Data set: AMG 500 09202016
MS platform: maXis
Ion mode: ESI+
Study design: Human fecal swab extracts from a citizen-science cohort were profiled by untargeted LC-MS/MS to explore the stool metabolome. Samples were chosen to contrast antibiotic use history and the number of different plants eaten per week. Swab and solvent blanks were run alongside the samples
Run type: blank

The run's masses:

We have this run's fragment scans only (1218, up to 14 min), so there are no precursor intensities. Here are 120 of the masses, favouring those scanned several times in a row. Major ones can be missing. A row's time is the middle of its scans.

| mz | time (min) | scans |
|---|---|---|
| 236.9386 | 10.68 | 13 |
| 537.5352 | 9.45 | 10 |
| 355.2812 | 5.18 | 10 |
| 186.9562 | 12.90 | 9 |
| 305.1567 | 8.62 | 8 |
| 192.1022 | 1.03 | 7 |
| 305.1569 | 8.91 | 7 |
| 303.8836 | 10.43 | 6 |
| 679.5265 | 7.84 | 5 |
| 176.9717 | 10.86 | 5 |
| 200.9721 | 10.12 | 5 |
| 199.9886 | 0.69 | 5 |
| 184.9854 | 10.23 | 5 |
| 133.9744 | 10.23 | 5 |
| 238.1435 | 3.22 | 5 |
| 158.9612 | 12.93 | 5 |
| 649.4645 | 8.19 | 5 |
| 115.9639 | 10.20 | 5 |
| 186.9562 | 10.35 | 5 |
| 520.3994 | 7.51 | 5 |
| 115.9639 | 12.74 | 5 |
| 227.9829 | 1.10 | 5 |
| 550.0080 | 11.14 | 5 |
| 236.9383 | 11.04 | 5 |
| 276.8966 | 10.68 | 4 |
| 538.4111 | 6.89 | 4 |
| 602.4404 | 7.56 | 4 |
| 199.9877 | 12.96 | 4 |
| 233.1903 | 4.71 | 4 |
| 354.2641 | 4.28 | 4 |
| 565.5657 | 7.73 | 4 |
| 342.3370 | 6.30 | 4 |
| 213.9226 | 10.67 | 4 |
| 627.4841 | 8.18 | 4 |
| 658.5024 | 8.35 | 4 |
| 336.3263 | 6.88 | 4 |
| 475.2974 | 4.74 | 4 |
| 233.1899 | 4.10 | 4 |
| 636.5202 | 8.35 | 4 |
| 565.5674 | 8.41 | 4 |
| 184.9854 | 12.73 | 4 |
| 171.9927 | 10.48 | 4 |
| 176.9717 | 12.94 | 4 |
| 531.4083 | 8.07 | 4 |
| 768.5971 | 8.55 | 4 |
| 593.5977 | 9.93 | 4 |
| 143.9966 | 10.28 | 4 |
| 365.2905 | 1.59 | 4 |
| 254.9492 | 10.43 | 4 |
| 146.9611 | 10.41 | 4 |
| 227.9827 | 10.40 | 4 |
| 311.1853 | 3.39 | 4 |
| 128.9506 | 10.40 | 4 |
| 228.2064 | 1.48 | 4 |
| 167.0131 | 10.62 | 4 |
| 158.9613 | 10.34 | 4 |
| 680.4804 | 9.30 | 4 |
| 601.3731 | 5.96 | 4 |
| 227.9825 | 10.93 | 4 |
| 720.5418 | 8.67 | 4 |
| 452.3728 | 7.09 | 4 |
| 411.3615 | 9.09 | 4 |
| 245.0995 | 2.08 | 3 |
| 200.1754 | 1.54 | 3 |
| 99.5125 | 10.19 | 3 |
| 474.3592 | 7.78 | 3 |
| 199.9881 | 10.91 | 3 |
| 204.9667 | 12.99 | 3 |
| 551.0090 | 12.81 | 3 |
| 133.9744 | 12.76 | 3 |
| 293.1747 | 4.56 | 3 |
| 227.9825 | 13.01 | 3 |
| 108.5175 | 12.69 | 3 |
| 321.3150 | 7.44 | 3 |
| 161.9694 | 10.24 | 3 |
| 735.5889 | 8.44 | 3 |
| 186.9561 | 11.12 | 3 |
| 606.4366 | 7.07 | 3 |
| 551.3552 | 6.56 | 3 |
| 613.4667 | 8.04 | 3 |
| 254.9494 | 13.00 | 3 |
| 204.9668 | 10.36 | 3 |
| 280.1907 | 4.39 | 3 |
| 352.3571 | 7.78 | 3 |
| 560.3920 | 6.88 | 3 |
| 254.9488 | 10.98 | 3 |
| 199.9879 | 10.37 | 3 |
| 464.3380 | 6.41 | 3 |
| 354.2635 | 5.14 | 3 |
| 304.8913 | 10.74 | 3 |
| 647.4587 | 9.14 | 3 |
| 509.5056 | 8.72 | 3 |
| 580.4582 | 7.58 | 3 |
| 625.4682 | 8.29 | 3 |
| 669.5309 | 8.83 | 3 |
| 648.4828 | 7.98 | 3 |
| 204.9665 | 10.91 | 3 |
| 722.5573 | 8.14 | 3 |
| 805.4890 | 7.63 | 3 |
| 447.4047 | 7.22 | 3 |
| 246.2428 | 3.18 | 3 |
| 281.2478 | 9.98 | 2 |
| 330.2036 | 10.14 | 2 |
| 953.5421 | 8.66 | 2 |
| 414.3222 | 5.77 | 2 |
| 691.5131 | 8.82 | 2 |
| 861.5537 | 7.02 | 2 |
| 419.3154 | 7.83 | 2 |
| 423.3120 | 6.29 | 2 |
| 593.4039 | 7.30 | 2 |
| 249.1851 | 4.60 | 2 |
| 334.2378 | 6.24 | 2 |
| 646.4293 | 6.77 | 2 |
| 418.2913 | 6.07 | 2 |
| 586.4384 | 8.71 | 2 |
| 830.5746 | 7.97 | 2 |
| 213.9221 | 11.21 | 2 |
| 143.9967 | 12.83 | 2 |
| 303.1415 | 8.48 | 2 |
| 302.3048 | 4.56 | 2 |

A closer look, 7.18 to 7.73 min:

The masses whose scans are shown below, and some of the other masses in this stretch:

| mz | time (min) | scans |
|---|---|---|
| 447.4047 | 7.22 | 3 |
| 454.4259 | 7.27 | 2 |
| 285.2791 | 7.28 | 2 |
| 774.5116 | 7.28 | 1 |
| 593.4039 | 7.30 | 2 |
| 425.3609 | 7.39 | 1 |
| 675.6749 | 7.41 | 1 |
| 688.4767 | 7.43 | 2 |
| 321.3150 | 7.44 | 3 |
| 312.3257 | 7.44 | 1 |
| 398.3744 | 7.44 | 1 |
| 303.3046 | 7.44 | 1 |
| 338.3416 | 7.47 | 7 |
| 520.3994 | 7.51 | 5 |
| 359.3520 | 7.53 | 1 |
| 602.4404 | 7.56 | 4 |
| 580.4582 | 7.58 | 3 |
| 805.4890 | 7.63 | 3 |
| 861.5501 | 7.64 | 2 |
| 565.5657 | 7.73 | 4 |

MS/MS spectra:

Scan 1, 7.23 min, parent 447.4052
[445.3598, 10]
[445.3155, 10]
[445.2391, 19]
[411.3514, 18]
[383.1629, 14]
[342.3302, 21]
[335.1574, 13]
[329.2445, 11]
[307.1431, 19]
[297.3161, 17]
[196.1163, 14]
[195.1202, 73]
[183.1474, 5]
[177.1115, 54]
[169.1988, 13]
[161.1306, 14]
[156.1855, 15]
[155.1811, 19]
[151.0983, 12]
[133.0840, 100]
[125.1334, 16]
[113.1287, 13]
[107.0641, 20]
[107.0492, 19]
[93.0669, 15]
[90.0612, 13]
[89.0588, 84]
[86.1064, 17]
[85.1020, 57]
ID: Tentative composition C26H55O5+. Some main peaks are unassigned, so the spectrum may be mixed.

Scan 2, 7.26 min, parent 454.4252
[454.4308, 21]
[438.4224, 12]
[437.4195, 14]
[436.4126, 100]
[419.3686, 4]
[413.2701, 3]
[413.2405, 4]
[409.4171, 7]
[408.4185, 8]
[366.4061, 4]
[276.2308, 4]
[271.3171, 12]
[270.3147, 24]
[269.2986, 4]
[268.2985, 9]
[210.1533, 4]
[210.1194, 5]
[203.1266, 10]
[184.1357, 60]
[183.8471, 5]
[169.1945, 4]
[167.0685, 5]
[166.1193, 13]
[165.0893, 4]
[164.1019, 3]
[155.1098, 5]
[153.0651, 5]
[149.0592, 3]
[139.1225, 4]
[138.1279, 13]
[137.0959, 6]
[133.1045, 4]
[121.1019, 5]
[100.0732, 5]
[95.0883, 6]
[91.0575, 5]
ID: Tentative composition C28H56NO3+. This scan alone may not settle the call.
Annotated peaks:
  121.1019 C9H13+
  137.0959 C9H13O+
  138.1279 C9H16N+
  268.2985 C18H38N+
  270.3147 C18H40N+
  408.4185 C27H54NO+ loss of CH2O2
  436.4126 C28H54NO2+ loss of H2O

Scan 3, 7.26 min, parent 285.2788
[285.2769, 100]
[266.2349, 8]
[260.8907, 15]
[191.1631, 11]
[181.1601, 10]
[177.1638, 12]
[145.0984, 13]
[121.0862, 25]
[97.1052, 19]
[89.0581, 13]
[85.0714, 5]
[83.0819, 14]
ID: Tentative composition C18H37O2+.

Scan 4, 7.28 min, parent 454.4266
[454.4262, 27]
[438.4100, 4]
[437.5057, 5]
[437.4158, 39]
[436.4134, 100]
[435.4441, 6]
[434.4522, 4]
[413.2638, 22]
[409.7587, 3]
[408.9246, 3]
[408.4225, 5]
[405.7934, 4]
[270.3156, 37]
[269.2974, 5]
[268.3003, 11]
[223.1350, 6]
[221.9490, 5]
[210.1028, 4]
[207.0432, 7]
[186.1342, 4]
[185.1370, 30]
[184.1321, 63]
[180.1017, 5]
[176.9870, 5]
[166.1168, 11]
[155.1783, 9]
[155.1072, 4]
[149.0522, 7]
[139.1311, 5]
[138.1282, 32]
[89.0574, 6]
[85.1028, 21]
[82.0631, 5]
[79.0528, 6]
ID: [M+H]+ of C28H55NO3; a weak lead is 10-(octadecylamino)-10-oxodecanoic acid, CCCCCCCCCCCCCCCCCCNC(=O)CCCCCCCCC(=O)O or something close to it. Class: Fatty Acyls.
Annotated peaks:
  138.1282 C9H16N+
  155.1072 C9H15O2+
  155.1783 C11H23+
  184.1321 C10H18NO2+
  268.3003 C18H38N+
  270.3156 C18H40N+
  436.4134 C28H54NO2+ loss of H2O
  454.4262 precursor

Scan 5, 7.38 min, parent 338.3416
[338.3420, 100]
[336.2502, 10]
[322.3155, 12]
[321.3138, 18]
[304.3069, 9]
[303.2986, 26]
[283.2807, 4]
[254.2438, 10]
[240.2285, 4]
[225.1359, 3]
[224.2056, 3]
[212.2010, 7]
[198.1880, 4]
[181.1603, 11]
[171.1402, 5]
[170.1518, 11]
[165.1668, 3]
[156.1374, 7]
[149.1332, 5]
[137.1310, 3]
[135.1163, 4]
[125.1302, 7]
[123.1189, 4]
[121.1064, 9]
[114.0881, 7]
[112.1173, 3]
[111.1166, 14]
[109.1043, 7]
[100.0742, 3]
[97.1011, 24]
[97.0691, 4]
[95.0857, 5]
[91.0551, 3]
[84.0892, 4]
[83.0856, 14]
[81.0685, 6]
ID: Composition C22H44NO+; not identified further.

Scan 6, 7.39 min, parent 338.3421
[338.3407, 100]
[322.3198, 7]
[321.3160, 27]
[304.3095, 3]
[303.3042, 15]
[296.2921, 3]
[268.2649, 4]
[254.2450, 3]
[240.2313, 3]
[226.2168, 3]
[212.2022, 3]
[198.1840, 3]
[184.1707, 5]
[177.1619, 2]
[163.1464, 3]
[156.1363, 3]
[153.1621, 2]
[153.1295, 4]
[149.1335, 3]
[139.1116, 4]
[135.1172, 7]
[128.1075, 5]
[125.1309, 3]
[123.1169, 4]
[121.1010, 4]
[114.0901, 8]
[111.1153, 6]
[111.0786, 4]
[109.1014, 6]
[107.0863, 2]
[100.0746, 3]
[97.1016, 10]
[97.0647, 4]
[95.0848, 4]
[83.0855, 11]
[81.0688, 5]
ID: Tentatively the lipid FA 22:1 amide (C22H43NO, [M+H]+).
Annotated peaks:
  81.0688 C6H9+
  83.0855 C6H11+
  95.0848 C7H11+
  97.0647 C6H9O+
  97.1016 C7H13+
  100.0746 C5H10NO+
  107.0863 C8H11+
  109.1014 C8H13+
  114.0901 C6H12NO+
  121.1010 C9H13+
  123.1169 C9H15+
  128.1075 C7H14NO+
  135.1172 C10H15+
  139.1116 C9H15O+
  198.1840 C12H24NO+
  226.2168 C14H28NO+
  240.2313 C15H30NO+ loss of C7H14
  268.2649 C17H34NO+ loss of C5H10
  303.3042 C22H39+ loss of H2O + NH3
  321.3160 C22H41O+ loss of NH3
  338.3407 precursor

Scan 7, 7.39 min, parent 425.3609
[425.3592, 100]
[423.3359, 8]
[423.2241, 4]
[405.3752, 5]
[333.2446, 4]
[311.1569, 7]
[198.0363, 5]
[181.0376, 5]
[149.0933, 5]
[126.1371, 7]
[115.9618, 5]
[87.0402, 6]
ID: Tentative composition C24H50NaO4+. This ion alone may not settle the call.

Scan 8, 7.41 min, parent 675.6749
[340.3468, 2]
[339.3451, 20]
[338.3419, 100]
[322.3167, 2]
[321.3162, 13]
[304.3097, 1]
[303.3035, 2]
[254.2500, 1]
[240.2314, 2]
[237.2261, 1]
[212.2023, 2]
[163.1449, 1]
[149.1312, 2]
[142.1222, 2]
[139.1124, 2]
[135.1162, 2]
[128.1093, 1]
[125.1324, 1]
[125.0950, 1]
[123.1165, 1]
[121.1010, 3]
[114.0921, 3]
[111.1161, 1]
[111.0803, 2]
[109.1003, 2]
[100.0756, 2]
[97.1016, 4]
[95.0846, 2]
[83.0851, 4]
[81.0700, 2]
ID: Composition C44H87N2O2+; not identified further.
Annotated peaks:
  83.0851 C6H11+
  97.1016 C7H13+
  321.3162 C22H41O+
  338.3419 C22H44NO+

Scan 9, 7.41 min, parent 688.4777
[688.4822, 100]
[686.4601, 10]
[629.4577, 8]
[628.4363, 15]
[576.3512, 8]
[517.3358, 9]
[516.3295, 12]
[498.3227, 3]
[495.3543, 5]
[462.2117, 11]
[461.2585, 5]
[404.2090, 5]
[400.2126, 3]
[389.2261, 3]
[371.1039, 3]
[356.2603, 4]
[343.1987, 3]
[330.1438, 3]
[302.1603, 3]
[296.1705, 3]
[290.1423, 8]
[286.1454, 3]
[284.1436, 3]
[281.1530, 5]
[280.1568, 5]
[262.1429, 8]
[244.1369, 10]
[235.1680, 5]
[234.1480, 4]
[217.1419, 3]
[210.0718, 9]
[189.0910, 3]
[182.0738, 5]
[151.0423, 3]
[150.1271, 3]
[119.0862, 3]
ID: No confident formula. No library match.

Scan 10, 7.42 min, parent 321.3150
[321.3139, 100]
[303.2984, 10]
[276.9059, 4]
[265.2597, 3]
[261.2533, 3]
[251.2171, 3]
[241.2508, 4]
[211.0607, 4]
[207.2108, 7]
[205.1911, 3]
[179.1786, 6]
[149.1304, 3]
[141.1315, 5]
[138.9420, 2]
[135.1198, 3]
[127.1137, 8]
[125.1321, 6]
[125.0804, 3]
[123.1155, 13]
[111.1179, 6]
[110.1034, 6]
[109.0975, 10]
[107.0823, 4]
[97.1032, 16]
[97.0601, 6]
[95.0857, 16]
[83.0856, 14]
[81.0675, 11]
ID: Composition C22H41O+; not identified further. This scan alone may not settle the call.

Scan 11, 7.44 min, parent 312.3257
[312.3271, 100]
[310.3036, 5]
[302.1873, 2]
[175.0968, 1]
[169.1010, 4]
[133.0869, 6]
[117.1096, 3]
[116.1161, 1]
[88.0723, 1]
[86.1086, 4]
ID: Tentative composition C20H42NO+. This scan alone may not settle the call.

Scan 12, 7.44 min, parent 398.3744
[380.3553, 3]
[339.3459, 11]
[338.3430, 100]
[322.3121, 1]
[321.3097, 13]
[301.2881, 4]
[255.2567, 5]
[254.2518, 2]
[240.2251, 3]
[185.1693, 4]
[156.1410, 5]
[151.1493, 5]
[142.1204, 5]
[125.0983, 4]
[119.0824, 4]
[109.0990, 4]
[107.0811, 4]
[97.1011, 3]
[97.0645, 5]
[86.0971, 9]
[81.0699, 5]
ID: Formula candidates: C23H48N3O2+ 0.19. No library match.

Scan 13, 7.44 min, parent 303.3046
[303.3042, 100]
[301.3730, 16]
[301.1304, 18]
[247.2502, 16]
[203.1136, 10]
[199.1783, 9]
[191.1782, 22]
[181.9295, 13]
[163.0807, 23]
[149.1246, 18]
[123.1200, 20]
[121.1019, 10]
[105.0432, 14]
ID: Tentative composition C22H39+. May be an in-source fragment.

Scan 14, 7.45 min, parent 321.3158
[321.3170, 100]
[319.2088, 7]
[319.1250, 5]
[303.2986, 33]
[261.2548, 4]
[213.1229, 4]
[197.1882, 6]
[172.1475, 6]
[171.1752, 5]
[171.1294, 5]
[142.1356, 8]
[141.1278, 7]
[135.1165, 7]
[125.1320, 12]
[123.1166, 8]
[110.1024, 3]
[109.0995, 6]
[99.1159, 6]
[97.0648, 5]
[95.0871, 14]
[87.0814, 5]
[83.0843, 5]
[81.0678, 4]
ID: Composition C22H41O+; not identified further. This scan alone may not settle the call.

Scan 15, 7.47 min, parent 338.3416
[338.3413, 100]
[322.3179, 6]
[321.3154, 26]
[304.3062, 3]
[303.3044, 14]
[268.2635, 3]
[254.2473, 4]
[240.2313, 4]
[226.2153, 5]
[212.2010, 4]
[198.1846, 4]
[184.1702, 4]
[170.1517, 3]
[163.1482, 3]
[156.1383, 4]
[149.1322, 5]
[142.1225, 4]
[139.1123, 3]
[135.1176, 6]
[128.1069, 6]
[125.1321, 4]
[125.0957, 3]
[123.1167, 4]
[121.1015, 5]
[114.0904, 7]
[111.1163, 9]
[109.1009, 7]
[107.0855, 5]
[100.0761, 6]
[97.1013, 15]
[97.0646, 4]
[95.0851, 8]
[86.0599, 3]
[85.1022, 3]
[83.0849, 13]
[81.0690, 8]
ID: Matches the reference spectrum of FA 22:1 amide: C22H43NO, ion [M+H]+. The chain is known only by its carbons and double bonds.
Annotated peaks:
  81.0690 C6H9+
  83.0849 C6H11+
  86.0599 C4H8NO+
  95.0851 C7H11+
  97.0646 C6H9O+
  97.1013 C7H13+
  100.0761 C5H10NO+
  107.0855 C8H11+
  109.1009 C8H13+
  111.1163 C8H15+
  114.0904 C6H12NO+
  121.1015 C9H13+
  123.1167 C9H15+
  125.0957 C8H13O+
  125.1321 C9H17+
  128.1069 C7H14NO+
  135.1176 C10H15+
  139.1123 C9H15O+
  142.1225 C8H16NO+
  149.1322 C11H17+
  156.1383 C9H18NO+
  163.1482 C12H19+
  184.1702 C11H22NO+
  198.1846 C12H24NO+
  212.2010 C13H26NO+
  226.2153 C14H28NO+
  240.2313 C15H30NO+ loss of C7H14
  254.2473 C16H32NO+ loss of C6H12
  268.2635 C17H34NO+ loss of C5H10
  303.3044 C22H39+ loss of H2O + NH3
  321.3154 C22H41O+ loss of NH3
  338.3413 precursor

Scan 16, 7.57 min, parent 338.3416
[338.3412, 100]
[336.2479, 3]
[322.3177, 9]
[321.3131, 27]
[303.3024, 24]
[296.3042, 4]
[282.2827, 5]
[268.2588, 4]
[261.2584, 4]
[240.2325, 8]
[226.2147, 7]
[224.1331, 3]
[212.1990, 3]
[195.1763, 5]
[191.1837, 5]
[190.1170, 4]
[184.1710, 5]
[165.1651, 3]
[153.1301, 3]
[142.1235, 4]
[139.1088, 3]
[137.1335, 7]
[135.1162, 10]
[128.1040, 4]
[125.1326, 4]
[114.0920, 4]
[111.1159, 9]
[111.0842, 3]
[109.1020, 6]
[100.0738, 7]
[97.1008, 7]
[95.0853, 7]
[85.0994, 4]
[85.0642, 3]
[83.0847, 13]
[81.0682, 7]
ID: Tentatively the lipid FA 22:1 amide (C22H43NO, [M+H]+).
Annotated peaks:
  83.0847 C6H11+
  85.0642 C5H9O+
  95.0853 C7H11+
  97.1008 C7H13+
  109.1020 C8H13+
  111.1159 C8H15+
  114.0920 C6H12NO+
  125.1326 C9H17+
  135.1162 C10H15+
  142.1235 C8H16NO+
  226.2147 C14H28NO+
  240.2325 C15H30NO+ loss of C7H14
  261.2584 C19H33+
  303.3024 C22H39+ loss of H2O + NH3
  321.3131 C22H41O+ loss of NH3
  338.3412 precursor

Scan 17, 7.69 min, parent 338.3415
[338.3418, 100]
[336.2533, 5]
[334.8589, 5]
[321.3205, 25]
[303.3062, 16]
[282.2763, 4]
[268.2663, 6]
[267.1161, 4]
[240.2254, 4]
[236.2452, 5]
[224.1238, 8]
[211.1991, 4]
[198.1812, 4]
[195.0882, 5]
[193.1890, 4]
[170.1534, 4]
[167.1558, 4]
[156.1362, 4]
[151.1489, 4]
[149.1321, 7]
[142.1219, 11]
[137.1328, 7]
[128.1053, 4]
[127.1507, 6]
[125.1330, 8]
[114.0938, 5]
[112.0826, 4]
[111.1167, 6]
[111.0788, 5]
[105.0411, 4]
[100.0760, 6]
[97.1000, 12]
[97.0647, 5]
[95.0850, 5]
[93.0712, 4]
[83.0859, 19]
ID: Composition C22H44NO+; not identified further.

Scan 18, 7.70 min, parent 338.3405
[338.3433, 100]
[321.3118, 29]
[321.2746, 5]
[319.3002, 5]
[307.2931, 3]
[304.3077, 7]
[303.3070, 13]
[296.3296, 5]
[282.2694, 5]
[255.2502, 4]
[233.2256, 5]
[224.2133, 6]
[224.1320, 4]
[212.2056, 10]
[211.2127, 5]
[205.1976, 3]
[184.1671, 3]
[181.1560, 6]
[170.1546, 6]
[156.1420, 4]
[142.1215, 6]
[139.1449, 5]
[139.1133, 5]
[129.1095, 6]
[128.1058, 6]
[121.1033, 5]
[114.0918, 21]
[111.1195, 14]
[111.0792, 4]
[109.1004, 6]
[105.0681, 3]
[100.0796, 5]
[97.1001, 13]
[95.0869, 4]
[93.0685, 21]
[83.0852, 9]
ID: Composition C22H44NO+; not identified further.

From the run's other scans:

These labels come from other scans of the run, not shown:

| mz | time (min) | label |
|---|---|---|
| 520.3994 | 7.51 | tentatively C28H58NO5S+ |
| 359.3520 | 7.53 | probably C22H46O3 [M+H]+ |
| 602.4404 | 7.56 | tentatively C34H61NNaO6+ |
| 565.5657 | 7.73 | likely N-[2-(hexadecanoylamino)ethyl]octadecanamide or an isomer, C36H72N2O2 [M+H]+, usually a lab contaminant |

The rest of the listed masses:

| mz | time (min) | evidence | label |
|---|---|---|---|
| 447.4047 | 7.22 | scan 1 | tentatively C26H55O5+ (the spectrum may be mixed) |
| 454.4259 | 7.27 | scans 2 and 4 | tentatively 10-(octadecylamino)-10-oxodecanoic acid or an isomer, C28H55NO3 [M+H]+, usually a lab contaminant |
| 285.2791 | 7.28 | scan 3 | tentatively C18H37O2+ |
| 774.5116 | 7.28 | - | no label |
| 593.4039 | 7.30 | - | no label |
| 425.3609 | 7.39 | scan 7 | tentatively C24H50NaO4+ |
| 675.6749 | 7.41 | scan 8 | C44H87N2O2+ |
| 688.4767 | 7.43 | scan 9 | no label |
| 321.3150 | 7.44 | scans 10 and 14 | probably C22H41O+ |
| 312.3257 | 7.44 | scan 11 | tentatively C20H42NO+ |
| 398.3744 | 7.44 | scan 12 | no label |
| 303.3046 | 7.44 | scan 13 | tentatively C22H39+ |
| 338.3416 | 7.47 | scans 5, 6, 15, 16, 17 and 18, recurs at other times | putatively FA 22:1 amide, C22H43NO [M+H]+, usually a lab contaminant (perhaps background, or a peak's tail) |
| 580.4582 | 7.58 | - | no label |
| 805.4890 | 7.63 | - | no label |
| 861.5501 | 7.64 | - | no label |